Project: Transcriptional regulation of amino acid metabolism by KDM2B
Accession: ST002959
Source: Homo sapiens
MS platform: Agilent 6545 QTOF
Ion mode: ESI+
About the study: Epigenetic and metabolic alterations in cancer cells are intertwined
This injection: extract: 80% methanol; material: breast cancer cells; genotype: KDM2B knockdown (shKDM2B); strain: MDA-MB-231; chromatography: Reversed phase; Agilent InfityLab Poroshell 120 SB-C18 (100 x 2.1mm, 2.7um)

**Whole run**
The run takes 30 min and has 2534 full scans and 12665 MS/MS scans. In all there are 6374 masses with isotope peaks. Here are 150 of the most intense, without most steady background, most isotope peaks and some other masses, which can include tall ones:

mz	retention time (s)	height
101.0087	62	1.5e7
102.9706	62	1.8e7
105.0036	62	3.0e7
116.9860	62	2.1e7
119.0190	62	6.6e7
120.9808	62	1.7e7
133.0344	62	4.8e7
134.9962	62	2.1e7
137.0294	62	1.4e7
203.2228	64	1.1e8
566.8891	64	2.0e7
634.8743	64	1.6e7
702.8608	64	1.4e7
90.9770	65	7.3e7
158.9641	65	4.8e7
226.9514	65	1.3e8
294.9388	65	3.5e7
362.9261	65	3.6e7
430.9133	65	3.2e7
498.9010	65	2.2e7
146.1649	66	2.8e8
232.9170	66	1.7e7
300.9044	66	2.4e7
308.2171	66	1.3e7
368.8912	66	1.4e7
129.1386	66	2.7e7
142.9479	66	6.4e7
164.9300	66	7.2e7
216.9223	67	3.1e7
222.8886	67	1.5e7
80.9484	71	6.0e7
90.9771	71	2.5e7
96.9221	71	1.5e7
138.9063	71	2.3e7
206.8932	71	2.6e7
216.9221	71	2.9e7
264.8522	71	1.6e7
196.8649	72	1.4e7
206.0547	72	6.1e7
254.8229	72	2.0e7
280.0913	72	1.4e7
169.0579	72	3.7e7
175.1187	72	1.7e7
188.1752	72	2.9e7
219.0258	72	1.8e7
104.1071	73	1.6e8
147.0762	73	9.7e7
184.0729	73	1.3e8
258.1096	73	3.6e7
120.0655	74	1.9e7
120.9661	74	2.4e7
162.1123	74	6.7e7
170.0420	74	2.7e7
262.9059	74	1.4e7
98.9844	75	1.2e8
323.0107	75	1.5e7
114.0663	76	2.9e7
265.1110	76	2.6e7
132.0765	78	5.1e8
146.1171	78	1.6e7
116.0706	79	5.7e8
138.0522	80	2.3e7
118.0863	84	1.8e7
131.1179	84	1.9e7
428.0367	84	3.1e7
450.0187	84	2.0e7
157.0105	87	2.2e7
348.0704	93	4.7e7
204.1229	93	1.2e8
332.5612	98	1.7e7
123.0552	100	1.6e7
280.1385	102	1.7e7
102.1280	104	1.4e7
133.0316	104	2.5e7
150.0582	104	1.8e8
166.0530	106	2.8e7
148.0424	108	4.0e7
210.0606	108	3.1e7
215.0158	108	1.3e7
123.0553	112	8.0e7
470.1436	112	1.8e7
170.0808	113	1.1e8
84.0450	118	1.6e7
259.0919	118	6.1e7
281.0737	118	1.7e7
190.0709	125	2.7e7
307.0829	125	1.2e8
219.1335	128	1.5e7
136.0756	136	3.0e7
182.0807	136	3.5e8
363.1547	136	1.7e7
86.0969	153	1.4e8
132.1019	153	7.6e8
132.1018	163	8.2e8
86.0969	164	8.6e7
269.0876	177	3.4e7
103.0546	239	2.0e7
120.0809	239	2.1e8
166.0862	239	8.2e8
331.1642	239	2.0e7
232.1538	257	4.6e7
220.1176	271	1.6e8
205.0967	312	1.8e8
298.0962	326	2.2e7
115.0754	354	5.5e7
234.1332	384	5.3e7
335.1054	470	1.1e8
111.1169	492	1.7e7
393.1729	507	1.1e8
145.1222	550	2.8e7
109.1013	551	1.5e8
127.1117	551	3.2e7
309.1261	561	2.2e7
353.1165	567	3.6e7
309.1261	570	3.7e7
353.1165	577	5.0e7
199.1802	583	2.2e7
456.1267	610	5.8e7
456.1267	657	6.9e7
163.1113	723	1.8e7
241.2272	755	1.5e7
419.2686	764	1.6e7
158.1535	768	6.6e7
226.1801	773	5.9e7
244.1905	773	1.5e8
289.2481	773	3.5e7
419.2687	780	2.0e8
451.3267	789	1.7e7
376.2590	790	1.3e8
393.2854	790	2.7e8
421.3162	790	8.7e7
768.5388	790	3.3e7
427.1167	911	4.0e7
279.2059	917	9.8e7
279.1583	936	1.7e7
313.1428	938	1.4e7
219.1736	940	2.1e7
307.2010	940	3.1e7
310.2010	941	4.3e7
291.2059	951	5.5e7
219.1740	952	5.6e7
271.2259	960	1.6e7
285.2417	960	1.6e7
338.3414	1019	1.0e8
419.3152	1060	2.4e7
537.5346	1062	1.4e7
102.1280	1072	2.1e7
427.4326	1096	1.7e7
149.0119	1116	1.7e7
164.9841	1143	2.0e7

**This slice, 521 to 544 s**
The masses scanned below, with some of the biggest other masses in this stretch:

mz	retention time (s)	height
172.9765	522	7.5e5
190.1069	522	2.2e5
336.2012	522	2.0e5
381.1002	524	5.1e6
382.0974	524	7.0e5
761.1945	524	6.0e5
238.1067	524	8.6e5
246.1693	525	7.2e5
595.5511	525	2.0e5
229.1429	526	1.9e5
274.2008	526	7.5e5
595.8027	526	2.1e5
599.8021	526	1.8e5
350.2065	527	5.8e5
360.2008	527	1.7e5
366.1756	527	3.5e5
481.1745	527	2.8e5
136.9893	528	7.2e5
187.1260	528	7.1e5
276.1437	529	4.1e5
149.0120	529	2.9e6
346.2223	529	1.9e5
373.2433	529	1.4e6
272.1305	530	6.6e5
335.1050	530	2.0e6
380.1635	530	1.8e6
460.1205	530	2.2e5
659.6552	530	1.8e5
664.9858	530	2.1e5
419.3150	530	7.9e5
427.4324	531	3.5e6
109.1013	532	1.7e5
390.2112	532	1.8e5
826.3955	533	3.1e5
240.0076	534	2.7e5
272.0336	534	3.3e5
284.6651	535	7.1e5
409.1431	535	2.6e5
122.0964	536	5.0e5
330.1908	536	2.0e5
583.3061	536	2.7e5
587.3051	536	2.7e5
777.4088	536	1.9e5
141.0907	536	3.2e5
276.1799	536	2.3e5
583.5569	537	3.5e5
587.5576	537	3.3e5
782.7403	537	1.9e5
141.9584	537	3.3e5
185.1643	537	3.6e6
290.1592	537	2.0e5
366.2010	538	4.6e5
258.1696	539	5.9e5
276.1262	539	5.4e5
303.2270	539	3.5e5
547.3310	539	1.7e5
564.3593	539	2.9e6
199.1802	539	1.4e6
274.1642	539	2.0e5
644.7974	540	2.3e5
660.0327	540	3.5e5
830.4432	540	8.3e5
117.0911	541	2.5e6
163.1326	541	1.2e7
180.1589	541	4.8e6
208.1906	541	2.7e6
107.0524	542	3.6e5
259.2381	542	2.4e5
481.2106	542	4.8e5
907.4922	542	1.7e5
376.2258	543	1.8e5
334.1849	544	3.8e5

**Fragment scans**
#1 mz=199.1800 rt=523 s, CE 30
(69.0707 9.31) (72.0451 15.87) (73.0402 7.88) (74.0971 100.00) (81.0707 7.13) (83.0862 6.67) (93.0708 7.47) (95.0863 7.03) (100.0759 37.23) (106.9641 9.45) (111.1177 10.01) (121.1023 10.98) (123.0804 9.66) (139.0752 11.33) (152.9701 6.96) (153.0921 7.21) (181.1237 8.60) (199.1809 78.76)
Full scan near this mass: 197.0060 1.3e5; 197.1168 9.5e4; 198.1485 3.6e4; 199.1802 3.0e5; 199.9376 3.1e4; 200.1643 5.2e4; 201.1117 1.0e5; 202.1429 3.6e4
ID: Ion C11H23N2O+, likely [M+H]+ of C11H22N2O; structure open. Confidence 0.92.
Candidates for C11H22N2O [M+H]+, with the chance of each: 3-cyclohexyl-1,1-diethylurea, CCN(CC)C(=O)NC1CCCCC1 (16%) | not listed (84%)
Assigned peaks: m/z 199.1809 C11H23N2O+ precursor | m/z 121.1023 C9H13+ | m/z 111.1177 C8H15+ (loss of C3H8N2O) | m/z 100.0759 C5H10NO+ (loss of C6H13N) | m/z 95.0863 C7H11+ | m/z 93.0708 C7H9+ | m/z 83.0862 C6H11+ | m/z 81.0707 C6H9+ | m/z 74.0971 C4H12N+ | m/z 73.0402 C2H5N2O+ | m/z 72.0451 C3H6NO+ | m/z 69.0707 C5H9+

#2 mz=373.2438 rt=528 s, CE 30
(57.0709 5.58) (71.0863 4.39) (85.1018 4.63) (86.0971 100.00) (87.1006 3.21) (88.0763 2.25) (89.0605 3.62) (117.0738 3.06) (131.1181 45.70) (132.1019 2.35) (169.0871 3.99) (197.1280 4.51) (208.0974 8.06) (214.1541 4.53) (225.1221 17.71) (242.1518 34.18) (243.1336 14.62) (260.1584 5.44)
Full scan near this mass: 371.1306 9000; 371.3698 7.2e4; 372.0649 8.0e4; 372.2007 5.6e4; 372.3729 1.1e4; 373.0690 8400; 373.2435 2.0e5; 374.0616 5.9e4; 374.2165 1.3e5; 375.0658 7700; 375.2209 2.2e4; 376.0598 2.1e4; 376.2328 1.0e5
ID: Ion C17H33N4O5+, likely [M+H]+ of C17H32N4O5; structure open. Confidence 0.99.
Assigned peaks: m/z 131.1181 C6H15N2O+ | m/z 86.0971 C5H12N+ | m/z 85.1018 C6H13+ | m/z 71.0863 C5H11+ | m/z 57.0709 C4H9+

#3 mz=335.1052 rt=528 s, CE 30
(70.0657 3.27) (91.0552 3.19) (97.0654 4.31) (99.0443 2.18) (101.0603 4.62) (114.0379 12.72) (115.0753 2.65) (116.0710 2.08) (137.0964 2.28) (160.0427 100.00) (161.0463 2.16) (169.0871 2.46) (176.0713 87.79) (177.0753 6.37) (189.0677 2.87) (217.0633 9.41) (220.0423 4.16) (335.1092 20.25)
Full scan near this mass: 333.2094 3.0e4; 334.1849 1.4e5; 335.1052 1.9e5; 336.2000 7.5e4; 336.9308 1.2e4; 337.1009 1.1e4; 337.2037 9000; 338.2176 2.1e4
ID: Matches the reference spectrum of Penicillin G. Formula C16H18N2O4S, ion [M+H]+, structure CC1(C)SC2C(NC(=O)Cc3ccccc3)C(=O)N2C1C(=O)O.
Assigned peaks: m/z 335.1092 C16H19N2O4S+ precursor | m/z 176.0713 C10H10NO2+ | m/z 160.0427 C6H10NO2S+ | m/z 116.0710 C5H10NO2+ | m/z 114.0379 C5H8NS+ | m/z 91.0552 C7H7+ benzyl/tropylium | m/z 70.0657 C4H8N+

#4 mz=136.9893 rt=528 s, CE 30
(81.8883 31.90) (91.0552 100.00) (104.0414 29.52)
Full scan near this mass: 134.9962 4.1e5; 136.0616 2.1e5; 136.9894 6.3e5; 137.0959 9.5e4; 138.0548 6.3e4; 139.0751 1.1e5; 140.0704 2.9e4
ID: Reads as iron adduct ion (FeC2H9O3+). This scan alone may not settle the call. Confidence 0.93.

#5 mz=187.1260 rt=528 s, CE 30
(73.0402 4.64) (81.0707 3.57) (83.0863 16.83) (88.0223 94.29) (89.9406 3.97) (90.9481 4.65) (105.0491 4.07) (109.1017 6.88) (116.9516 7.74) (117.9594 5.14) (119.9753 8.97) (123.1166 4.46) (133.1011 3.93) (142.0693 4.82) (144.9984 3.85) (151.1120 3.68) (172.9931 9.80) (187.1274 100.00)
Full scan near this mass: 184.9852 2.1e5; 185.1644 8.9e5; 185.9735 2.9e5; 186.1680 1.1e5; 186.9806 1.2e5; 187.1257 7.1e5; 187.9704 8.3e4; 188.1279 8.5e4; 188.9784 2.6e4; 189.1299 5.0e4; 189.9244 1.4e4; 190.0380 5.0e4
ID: Ion C9H19N2S+, likely [M+H]+ of C9H18N2S; structure open. Confidence 0.71.
Candidates for C9H18N2S [M+H]+, with the chance of each: 3-cyclohexyl-1,1-dimethylthiourea, CN(C)C(=S)NC1CCCCC1 (45%) | not listed (55%)
Assigned peaks: m/z 187.1274 C9H19N2S+ precursor | m/z 142.0693 C7H12NS+ (loss of C2H7N) | m/z 123.1166 C9H15+ (loss of H4N2S) | m/z 109.1017 C8H13+ (loss of CH6N2S) | m/z 105.0491 C3H9N2S+ (loss of C6H10) | m/z 88.0223 C3H6NS+ (loss of C6H13N) | m/z 83.0863 C6H11+

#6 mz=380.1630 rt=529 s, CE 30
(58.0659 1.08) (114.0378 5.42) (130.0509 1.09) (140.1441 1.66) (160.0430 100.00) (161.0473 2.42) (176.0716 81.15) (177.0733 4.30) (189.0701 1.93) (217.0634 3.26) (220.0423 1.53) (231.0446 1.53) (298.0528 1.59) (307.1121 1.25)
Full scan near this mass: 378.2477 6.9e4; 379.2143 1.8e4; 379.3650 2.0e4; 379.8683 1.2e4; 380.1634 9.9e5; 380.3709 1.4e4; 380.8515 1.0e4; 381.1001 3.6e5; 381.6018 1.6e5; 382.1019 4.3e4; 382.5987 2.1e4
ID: Formula candidates: C18H26N3O4S+ 0.81. Top candidate: [M+H]+ of C18H25N3O4S. If C18H26N3O4S+: assigned product ions: 176.0716 C10H10NO2+, 160.0430 C6H10NO2S+, 114.0378 C5H8NS+. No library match.

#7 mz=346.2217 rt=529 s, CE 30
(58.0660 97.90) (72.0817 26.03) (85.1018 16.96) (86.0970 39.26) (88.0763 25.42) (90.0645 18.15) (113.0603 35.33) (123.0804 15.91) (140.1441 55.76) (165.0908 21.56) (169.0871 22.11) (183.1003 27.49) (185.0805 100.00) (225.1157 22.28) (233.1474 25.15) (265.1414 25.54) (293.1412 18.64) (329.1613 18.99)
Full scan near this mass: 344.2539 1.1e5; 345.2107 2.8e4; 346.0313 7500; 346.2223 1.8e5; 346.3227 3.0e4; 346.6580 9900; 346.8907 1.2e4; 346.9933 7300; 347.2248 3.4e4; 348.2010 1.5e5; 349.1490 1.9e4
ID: Ion formula probably C17H32NO6+. Confidence 0.80.
Assigned peaks: m/z 169.0871 C9H13O3+ | m/z 165.0908 C10H13O2+ | m/z 123.0804 C8H11O+ | m/z 113.0603 C6H9O2+ | m/z 85.1018 C6H13+

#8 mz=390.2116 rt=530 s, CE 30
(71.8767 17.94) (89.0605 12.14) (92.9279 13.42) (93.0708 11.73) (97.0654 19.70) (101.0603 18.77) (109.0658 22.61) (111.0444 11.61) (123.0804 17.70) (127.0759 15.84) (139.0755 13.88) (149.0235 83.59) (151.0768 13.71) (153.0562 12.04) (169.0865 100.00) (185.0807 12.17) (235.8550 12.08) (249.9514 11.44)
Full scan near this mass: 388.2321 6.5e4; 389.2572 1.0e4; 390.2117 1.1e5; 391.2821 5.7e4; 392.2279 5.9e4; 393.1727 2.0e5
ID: Ion formula probably C18H32NO8+. This scan alone may not settle the call. Confidence 0.90.
Assigned peaks: m/z 185.0807 C9H13O4+ | m/z 169.0865 C9H13O3+ | m/z 151.0768 C9H11O2+ | m/z 149.0235 C8H5O3+ | m/z 139.0755 C8H11O2+ | m/z 127.0759 C7H11O2+ | m/z 123.0804 C8H11O+ | m/z 111.0444 C6H7O2+ | m/z 109.0658 C7H9O+ | m/z 101.0603 C5H9O2+ | m/z 97.0654 C6H9O+ | m/z 93.0708 C7H9+ | m/z 89.0605 C4H9O2+

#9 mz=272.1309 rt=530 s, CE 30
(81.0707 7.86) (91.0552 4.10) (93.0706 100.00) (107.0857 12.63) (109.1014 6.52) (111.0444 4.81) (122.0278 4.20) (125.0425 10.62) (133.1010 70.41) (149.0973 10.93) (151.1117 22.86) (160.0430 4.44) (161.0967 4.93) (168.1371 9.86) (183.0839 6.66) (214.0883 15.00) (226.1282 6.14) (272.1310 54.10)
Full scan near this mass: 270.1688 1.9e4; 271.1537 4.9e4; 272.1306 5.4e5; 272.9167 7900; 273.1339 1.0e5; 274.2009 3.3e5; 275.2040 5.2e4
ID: Ion formula probably C13H22NO3S+. Confidence 0.78.
Assigned peaks: m/z 272.1310 C13H22NO3S+ precursor | m/z 183.0839 C10H15OS+ (loss of C3H7NO2) | m/z 161.0967 C11H13O+ | m/z 160.0430 C6H10NO2S+ | m/z 151.1117 C10H15O+ | m/z 149.0973 C10H13O+ | m/z 133.1010 C10H13+ | m/z 125.0425 C7H9S+ | m/z 122.0278 C3H8NO2S+ | m/z 111.0444 C6H7O2+ | m/z 109.1014 C8H13+ | m/z 107.0857 C8H11+ | m/z 93.0706 C7H9+ | m/z 91.0552 C7H7+ | m/z 81.0707 C6H9+

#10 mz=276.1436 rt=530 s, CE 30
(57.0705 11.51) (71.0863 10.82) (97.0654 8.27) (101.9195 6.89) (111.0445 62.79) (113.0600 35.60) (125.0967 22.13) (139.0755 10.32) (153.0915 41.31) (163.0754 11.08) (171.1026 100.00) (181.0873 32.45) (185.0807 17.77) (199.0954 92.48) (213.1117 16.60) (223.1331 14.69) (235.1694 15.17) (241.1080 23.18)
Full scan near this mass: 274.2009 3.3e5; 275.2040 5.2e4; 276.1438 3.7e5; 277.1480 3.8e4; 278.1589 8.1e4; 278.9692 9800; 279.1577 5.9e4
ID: Ion C12H22NO6+, likely [M+NH4]+ of C12H18O6; structure open. Confidence 0.99.
Assigned peaks: m/z 241.1080 C12H17O5+ (loss of H2O + NH3) | m/z 185.0807 C9H13O4+ (loss of C3H9NO2) | m/z 181.0873 C10H13O3+ | m/z 171.1026 C9H15O3+ | m/z 163.0754 C10H11O2+ | m/z 153.0915 C9H13O2+ | m/z 139.0755 C8H11O2+ | m/z 125.0967 C8H13O+ | m/z 113.0600 C6H9O2+ | m/z 111.0445 C6H7O2+ | m/z 97.0654 C6H9O+ | m/z 71.0863 C5H11+ | m/z 57.0705 C4H9+

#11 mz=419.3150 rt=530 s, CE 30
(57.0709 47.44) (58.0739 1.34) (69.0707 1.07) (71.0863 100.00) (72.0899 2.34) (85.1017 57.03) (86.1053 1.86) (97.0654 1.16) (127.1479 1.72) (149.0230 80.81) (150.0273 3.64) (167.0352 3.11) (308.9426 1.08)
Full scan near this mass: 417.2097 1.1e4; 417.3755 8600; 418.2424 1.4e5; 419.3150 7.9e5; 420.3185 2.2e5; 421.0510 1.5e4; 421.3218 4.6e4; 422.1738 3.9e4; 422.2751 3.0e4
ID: Ion C26H43O4+, likely [M+H]+ of C26H42O4; structure open. This spectrum alone may not be enough to confirm it. Confidence 0.71.
Assigned peaks: m/z 149.0230 C8H5O3+ | m/z 85.1017 C6H13+ | m/z 71.0863 C5H11+ | m/z 57.0709 C4H9+

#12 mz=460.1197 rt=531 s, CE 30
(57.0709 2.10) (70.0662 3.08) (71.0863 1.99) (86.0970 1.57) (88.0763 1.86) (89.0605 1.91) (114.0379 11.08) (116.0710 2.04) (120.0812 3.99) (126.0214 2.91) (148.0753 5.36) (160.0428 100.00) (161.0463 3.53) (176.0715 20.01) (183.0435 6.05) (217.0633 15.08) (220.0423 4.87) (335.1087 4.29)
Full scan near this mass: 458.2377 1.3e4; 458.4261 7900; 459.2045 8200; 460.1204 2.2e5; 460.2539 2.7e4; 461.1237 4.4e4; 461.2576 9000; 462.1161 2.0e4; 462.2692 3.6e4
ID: Ion C18H26N3O7S2+, likely [M+H]+ of C18H25N3O7S2; structure open. Confidence 0.80.
Candidates for C18H25N3O7S2 [M+H]+, with the chance of each: CC1(C)SC(C(NC(=O)Cc2ccccc2)C(=O)NCCS(=O)(=O)O)NC1C(=O)O (in silico) (20%) | not listed (80%)
Assigned peaks: m/z 183.0435 C4H11N2O4S+ | m/z 176.0715 C10H10NO2+ | m/z 160.0428 C6H10NO2S+ | m/z 148.0753 C9H10NO+ | m/z 114.0379 C5H8NS+

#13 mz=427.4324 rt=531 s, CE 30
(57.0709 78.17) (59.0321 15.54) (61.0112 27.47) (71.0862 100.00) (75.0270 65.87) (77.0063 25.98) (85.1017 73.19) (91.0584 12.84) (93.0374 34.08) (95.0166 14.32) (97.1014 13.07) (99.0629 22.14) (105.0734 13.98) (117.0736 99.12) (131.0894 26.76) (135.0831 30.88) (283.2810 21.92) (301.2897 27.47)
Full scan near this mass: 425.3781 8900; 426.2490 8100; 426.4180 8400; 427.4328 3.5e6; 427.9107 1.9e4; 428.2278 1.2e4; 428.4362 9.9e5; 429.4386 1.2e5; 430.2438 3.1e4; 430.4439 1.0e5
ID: Small ions: 97.1014 C7H13+, 85.1017 C6H13+, 71.0862 C5H11+. Formula: undetermined. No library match.

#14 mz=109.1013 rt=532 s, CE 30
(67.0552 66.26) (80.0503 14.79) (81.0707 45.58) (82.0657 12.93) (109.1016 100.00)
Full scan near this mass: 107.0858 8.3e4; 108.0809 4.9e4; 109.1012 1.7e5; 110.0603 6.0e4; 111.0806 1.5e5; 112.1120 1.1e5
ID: Composition C8H13+; not identified further. Confidence 1.00.
Assigned peaks: m/z 109.1016 C8H13+ precursor | m/z 81.0707 C6H9+ (loss of C2H4) | m/z 67.0552 C5H7+ (loss of C3H6)

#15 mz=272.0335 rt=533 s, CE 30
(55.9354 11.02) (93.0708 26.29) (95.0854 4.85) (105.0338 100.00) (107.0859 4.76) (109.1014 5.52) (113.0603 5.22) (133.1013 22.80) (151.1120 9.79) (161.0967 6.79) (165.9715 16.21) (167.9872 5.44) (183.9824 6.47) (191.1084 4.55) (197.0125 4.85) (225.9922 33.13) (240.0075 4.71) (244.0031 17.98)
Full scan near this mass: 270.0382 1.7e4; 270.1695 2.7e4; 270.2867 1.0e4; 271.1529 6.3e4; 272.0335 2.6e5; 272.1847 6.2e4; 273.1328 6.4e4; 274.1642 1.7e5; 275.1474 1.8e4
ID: Precursor loses C2H4 to 244.0031, C2H6O to 225.9922. Small ions: 113.0603 C6H9O2+. Formula candidates: C9H10N3O5S+ 0.09. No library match.

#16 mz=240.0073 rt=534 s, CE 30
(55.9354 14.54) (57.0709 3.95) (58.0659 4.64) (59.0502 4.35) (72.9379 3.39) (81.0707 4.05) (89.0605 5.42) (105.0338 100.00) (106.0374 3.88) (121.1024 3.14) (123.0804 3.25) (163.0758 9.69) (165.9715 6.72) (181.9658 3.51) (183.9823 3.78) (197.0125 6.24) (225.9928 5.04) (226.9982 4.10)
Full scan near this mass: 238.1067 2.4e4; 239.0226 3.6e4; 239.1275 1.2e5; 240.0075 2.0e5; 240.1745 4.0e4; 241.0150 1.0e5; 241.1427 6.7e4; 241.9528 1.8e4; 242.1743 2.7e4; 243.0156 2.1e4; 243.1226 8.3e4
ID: Formula candidates: C8H6N3O4S+ 0.17. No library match.

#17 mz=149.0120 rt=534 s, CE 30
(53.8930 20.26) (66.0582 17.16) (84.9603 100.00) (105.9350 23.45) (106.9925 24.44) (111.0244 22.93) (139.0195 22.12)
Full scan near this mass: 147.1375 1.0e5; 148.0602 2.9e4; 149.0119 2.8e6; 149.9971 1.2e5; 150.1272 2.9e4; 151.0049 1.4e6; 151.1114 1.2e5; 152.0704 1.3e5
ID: Reads as inorganic or metal-containing ion. This scan alone may not settle the call. Confidence 0.78.

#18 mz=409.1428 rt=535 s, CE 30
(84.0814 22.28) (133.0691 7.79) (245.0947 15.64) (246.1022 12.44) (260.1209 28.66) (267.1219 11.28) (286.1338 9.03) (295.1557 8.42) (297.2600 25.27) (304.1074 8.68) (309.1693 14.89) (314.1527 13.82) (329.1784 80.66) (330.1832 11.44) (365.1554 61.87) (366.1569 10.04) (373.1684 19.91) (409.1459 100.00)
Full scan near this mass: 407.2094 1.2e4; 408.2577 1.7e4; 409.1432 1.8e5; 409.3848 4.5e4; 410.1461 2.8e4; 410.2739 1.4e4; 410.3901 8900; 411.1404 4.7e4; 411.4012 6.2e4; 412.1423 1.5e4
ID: Precursor loses HCl to 373.1684, CO2 to 365.1554. Small ions: 84.0814 C5H10N+. Formula candidates: C20H27ClN2O3P+ 0.13. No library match.

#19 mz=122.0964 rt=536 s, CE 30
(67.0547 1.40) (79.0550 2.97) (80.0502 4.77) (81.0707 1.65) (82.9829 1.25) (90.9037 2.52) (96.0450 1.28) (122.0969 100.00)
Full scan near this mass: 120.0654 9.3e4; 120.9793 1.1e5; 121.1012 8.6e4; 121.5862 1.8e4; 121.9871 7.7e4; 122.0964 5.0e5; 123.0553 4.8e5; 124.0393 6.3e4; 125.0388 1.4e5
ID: Composition C8H12N+; not identified further. Confidence 0.99.
Assigned peaks: m/z 122.0969 C8H12N+ precursor | m/z 81.0707 C6H9+ (loss of C2H3N) | m/z 80.0502 C5H6N+ (loss of C3H6) | m/z 79.0550 C6H7+ (loss of C2H5N) | m/z 67.0547 C5H7+ (loss of C3H5N)

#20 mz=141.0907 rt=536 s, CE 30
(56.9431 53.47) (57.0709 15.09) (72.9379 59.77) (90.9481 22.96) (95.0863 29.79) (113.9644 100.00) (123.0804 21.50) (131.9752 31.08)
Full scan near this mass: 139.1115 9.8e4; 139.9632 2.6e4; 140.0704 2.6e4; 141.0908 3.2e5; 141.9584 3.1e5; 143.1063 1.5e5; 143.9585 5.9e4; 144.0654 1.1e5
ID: Ion C8H13O2+, likely [M+H]+ of C8H12O2; structure open. Some main peaks are unassigned, so the spectrum may be mixed.

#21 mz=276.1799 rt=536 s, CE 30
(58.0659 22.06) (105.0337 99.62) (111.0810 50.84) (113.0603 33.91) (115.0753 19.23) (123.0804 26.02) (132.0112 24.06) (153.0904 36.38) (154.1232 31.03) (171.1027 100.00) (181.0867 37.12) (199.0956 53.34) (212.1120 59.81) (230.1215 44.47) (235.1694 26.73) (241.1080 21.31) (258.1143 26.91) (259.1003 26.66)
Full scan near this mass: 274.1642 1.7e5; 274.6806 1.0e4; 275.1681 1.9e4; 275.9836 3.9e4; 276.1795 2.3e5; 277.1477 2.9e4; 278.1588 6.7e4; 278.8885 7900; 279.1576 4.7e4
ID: Ion formula probably C13H26NO5+. Confidence 0.59.
Assigned peaks: m/z 181.0867 C10H13O3+ | m/z 171.1027 C9H15O3+ | m/z 154.1232 C9H16NO+ | m/z 123.0804 C8H11O+ | m/z 115.0753 C6H11O2+ | m/z 113.0603 C6H9O2+ | m/z 111.0810 C7H11O+ | m/z 105.0337 C7H5O+ | m/z 58.0659 C3H8N+

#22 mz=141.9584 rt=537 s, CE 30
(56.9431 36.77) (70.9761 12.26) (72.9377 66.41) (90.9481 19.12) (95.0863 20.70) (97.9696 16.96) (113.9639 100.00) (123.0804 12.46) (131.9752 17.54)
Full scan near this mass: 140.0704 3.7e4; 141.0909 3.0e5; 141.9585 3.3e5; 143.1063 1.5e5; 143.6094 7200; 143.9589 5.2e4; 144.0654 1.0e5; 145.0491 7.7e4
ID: Reads as inorganic or metal-containing ion. Confidence 0.80.

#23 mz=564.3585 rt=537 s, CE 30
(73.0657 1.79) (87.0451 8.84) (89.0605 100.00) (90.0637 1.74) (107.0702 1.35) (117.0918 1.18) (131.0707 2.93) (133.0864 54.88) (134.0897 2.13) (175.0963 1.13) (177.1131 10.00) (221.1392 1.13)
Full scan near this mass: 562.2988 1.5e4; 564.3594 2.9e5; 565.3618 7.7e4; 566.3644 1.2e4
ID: Neutral formula C24H50O13 ([M+NH4]+); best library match dodecaethylene glycol, SMILES OCCOCCOCCOCCOCCOCCOCCOCCOCCOCCOCCOCCO.
Assigned peaks: m/z 221.1392 C10H21O5+ (*CCOCCOCCOCCOCCO) | m/z 177.1131 C8H17O4+ (*CCOCCOCCOCCO) | m/z 175.0963 C8H15O4+ | m/z 133.0864 C6H13O3+ (*CCOCCOCCO) | m/z 131.0707 C6H11O3+ | m/z 117.0918 C6H13O2+ | m/z 89.0605 C4H9O2+ (*CCOCCO) | m/z 87.0451 C4H7O2+ | m/z 73.0657 C4H9O+

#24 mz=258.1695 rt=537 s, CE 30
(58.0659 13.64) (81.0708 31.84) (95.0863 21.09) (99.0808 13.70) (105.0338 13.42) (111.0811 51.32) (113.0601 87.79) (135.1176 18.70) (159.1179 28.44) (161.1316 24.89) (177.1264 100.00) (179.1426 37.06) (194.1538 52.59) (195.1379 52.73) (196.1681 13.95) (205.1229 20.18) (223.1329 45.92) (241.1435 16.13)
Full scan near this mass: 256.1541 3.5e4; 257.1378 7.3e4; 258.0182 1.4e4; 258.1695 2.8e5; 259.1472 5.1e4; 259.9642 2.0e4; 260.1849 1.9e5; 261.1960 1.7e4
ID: Composition C13H24NO4+; not identified further. Confidence 0.93.
Assigned peaks: m/z 241.1435 C13H21O4+ (loss of NH3) | m/z 223.1329 C13H19O3+ (loss of H2O + NH3) | m/z 205.1229 C13H17O2+ (loss of 2 H2O + NH3) | m/z 195.1379 C12H19O2+ (loss of CH5NO2) | m/z 194.1538 C12H20NO+ (loss of CH2O2 + H2O) | m/z 159.1179 C12H15+ | m/z 135.1176 C10H15+ | m/z 113.0601 C6H9O2+ | m/z 111.0811 C7H11O+ | m/z 105.0338 C7H5O+ | m/z 99.0808 C6H11O+ | m/z 95.0863 C7H11+ | m/z 81.0708 C6H9+

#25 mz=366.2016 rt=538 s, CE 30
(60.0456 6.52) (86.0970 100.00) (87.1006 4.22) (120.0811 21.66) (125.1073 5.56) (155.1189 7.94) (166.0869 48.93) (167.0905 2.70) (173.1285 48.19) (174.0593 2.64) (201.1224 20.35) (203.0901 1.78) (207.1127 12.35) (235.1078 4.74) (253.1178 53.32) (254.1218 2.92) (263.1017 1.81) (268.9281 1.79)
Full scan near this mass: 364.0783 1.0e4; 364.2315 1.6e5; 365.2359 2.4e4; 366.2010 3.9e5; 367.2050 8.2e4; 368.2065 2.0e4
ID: Ion C18H28N3O5+, likely [M+H]+ of C18H27N3O5; structure open. Confidence 0.97. Class: Polypeptides.
Candidates for C18H27N3O5 [M+H]+, with the chance of each: Ile-Ser-Phe, CCC(C)C(N)C(=O)NC(CO)C(=O)NC(Cc1ccccc1)C(=O)O (50%) | Leu-Ser-Phe, CC(C)CC(N)C(=O)NC(CO)C(=O)NC(Cc1ccccc1)C(=O)O (12%) | not listed (38%)
Assigned peaks: m/z 235.1078 C12H15N2O3+ | m/z 207.1127 C11H15N2O2+ | m/z 173.1285 C8H17N2O2+ | m/z 166.0869 C9H12NO2+ | m/z 155.1189 C8H15N2O+ | m/z 125.1073 C7H13N2+ | m/z 120.0811 C8H10N+ | m/z 86.0970 C5H12N+ | m/z 60.0456 C2H6NO+

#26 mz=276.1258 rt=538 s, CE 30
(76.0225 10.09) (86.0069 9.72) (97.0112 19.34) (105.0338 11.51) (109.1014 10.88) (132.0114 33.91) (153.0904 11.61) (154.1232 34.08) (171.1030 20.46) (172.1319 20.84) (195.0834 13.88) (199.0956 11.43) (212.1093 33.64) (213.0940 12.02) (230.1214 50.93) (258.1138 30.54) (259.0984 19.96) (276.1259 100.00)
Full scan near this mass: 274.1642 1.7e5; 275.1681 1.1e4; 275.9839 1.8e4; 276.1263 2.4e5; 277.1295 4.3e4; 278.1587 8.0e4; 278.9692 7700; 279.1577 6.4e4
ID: [M+H]+ of C12H21NO4S; best candidate, uncertain: 2-(7-carboxyheptyl)-1,3-thiazolidine-4-carboxylic acid, O=C(O)CCCCCCCC1NC(C(=O)O)CS1. Confidence 0.51.
Candidates for C12H21NO4S [M+H]+, with the chance of each: 2-(7-carboxyheptyl)-1,3-thiazolidine-4-carboxylic acid, O=C(O)CCCCCCCC1NC(C(=O)O)CS1 (51%) | not listed (49%)
Assigned peaks: m/z 276.1259 C12H22NO4S+ precursor | m/z 230.1214 C11H20NO2S+ (loss of CH2O2) | m/z 171.1030 C9H15O3+ | m/z 154.1232 C9H16NO+ | m/z 132.0114 C4H6NO2S+ | m/z 109.1014 C8H13+ | m/z 105.0338 C7H5O+ | m/z 97.0112 C5H5S+ | m/z 86.0069 C3H4NS+ | m/z 76.0225 C2H6NS+

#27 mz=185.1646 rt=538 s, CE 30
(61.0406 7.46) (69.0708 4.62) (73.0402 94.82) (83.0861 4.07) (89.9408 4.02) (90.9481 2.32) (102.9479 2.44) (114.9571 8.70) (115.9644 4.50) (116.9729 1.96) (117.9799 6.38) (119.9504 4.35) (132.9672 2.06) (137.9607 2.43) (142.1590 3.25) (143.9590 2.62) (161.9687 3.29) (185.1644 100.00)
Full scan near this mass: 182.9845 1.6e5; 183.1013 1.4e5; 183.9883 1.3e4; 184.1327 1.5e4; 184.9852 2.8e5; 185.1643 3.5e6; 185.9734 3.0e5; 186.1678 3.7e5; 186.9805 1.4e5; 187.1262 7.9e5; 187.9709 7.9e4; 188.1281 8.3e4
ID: Ion formula probably C10H21N2O+. Confidence 0.59.
Assigned peaks: m/z 185.1644 C10H21N2O+ precursor | m/z 83.0861 C6H11+ | m/z 73.0402 C2H5N2O+ | m/z 69.0708 C5H9+

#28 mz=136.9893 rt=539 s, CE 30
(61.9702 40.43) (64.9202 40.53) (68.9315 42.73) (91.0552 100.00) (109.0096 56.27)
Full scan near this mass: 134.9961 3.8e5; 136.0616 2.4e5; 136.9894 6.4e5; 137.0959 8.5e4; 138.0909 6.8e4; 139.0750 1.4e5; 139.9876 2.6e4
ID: Reads as iron adduct ion (FeC2H9O3+). This scan alone may not settle the call. Confidence 0.95.

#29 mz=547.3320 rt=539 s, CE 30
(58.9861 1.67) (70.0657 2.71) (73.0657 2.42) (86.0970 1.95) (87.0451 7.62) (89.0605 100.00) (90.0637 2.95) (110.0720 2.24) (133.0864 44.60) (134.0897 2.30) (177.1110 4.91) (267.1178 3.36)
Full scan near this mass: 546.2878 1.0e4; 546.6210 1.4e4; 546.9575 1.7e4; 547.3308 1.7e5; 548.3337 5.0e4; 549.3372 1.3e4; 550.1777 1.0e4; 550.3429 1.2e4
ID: Comes out with scan 23, and the two masses fit one molecule, C24H50O13, as [M+NH4]+ there and [M+H]+ here. [M+H]+ of C24H50O13, probably dodecaethylene glycol, OCCOCCOCCOCCOCCOCCOCCOCCOCCOCCOCCOCCO. Confidence 0.83.
Candidates for C24H50O13 [M+H]+, with the chance of each: dodecaethylene glycol, OCCOCCOCCOCCOCCOCCOCCOCCOCCOCCOCCOCCO (83%) | not listed (17%)
Assigned peaks: m/z 133.0864 C6H13O3+ (*CCOCCOCCO) | m/z 89.0605 C4H9O2+ (*CCOCCO) | m/z 87.0451 C4H7O2+

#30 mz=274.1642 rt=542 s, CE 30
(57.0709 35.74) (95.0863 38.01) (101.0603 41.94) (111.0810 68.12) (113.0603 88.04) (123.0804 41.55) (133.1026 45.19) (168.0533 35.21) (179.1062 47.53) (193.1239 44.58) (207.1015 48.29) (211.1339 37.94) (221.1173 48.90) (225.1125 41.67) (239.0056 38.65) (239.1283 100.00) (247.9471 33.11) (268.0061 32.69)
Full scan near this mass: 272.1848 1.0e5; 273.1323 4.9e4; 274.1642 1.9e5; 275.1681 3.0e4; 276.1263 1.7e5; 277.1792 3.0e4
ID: Ion C13H24NO5+, likely [M+NH4]+ of C13H20O5; structure open. This scan alone may not settle the call. Confidence 0.92.
Candidates for C13H20O5 [M+NH4]+, with the chance of each: CC1CC(C)(C2OC(=O)C(C)C(O)C2C)OC1=O (26%) | 7-(4-hydroxy-2-methoxy-5-oxocyclopenten-1-yl)heptanoic acid, COC1=C(CCCCCCC(=O)O)C(=O)C(O)C1 (10%) | not listed (64%)
Assigned peaks: m/z 239.1283 C13H19O4+ (loss of H2O + NH3) | m/z 225.1125 C12H17O4+ | m/z 221.1173 C13H17O3+ (loss of 2 H2O + NH3) | m/z 211.1339 C12H19O3+ (loss of CH5NO2) | m/z 207.1015 C12H15O3+ | m/z 193.1239 C12H17O2+ | m/z 133.1026 C10H13+ | m/z 123.0804 C8H11O+ | m/z 113.0603 C6H9O2+ | m/z 111.0810 C7H11O+ | m/z 101.0603 C5H9O2+ | m/z 95.0863 C7H11+ | m/z 57.0709 C4H9+

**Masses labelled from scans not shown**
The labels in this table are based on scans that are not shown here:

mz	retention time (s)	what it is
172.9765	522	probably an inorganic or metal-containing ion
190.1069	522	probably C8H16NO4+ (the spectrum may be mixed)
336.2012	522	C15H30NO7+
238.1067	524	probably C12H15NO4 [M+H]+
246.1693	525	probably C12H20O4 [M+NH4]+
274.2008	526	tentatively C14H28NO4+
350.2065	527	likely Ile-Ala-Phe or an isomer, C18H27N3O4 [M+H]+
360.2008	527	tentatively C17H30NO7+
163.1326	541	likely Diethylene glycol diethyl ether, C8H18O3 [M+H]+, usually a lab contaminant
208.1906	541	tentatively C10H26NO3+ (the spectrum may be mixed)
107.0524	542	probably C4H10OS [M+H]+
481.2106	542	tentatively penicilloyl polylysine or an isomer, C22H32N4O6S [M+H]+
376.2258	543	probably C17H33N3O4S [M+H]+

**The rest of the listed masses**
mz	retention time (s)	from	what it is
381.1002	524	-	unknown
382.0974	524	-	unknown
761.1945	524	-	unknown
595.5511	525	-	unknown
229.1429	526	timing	probably [M+H]+ of the molecule that gives 246.1693 (C12H20O4)
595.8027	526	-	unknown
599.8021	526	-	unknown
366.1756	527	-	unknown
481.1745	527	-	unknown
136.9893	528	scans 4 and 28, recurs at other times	probably an iron adduct ion (perhaps background, or a peak's tail)
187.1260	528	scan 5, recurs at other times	probably C9H18N2S [M+H]+ (perhaps background, or a peak's tail)
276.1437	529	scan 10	probably C12H18O6 [M+NH4]+
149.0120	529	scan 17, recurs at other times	probably an inorganic or metal-containing ion (perhaps background, or a peak's tail)
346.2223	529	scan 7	tentatively C17H32NO6+
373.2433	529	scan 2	probably C17H32N4O5 [M+H]+
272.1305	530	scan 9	tentatively C13H22NO3S+
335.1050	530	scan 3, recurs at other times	putatively Penicillin G, C16H18N2O4S [M+H]+ (perhaps background, or a peak's tail)
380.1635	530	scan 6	unknown
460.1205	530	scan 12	probably C18H25N3O7S2 [M+H]+
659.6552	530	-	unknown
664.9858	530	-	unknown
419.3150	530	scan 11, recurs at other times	probably C26H42O4 [M+H]+ (perhaps background, or a peak's tail)
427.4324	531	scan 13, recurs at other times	unknown (perhaps background, or a peak's tail)
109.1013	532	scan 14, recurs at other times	C8H13+ (perhaps background, or a peak's tail)
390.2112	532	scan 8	tentatively C18H32NO8+
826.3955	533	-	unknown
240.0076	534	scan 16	unknown
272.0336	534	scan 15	unknown
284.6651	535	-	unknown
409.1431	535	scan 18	unknown
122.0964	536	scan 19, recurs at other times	C8H12N+ (perhaps background, or a peak's tail)
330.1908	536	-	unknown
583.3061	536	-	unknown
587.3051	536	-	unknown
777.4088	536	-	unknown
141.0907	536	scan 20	probably C8H12O2 [M+H]+ (the spectrum may be mixed)
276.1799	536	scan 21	tentatively C13H26NO5+
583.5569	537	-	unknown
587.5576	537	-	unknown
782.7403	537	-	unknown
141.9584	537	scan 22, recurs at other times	probably an inorganic or metal-containing ion (perhaps background, or a peak's tail)
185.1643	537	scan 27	tentatively C10H21N2O+
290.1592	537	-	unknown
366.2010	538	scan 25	probably C18H27N3O5 [M+H]+
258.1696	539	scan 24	C13H24NO4+
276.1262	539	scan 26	tentatively 2-(7-carboxyheptyl)-1,3-thiazolidine-4-carboxylic acid, C12H21NO4S [M+H]+
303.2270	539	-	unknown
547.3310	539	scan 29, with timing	probably [M+H]+ of the molecule that gives 564.3593 (putatively dodecaethylene glycol), usually a lab contaminant
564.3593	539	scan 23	putatively dodecaethylene glycol, C24H50O13 [M+NH4]+, usually a lab contaminant
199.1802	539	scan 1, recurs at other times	probably C11H22N2O [M+H]+ (perhaps background, or a peak's tail)
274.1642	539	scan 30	probably C13H20O5 [M+NH4]+
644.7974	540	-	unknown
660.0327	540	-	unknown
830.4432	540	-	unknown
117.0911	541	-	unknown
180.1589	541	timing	probably [M+NH4]+ of the molecule that gives 163.1326 (likely Diethylene glycol diethyl ether), usually a lab contaminant
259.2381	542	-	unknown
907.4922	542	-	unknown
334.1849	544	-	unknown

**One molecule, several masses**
- At 525 s, 2 masses probably come from one molecule, C12H20O4: 246.1693 [M+NH4]+ and 229.1429 [M+H]+.
- At 539 s, 2 masses probably come from one molecule, putatively dodecaethylene glycol (C24H50O13), usually a lab contaminant: 564.3593 [M+NH4]+ and 547.3310 [M+H]+.
- At 541 s, 2 masses probably come from one molecule, likely Diethylene glycol diethyl ether (C8H18O3), usually a lab contaminant: 163.1326 [M+H]+ and 180.1589 [M+NH4]+.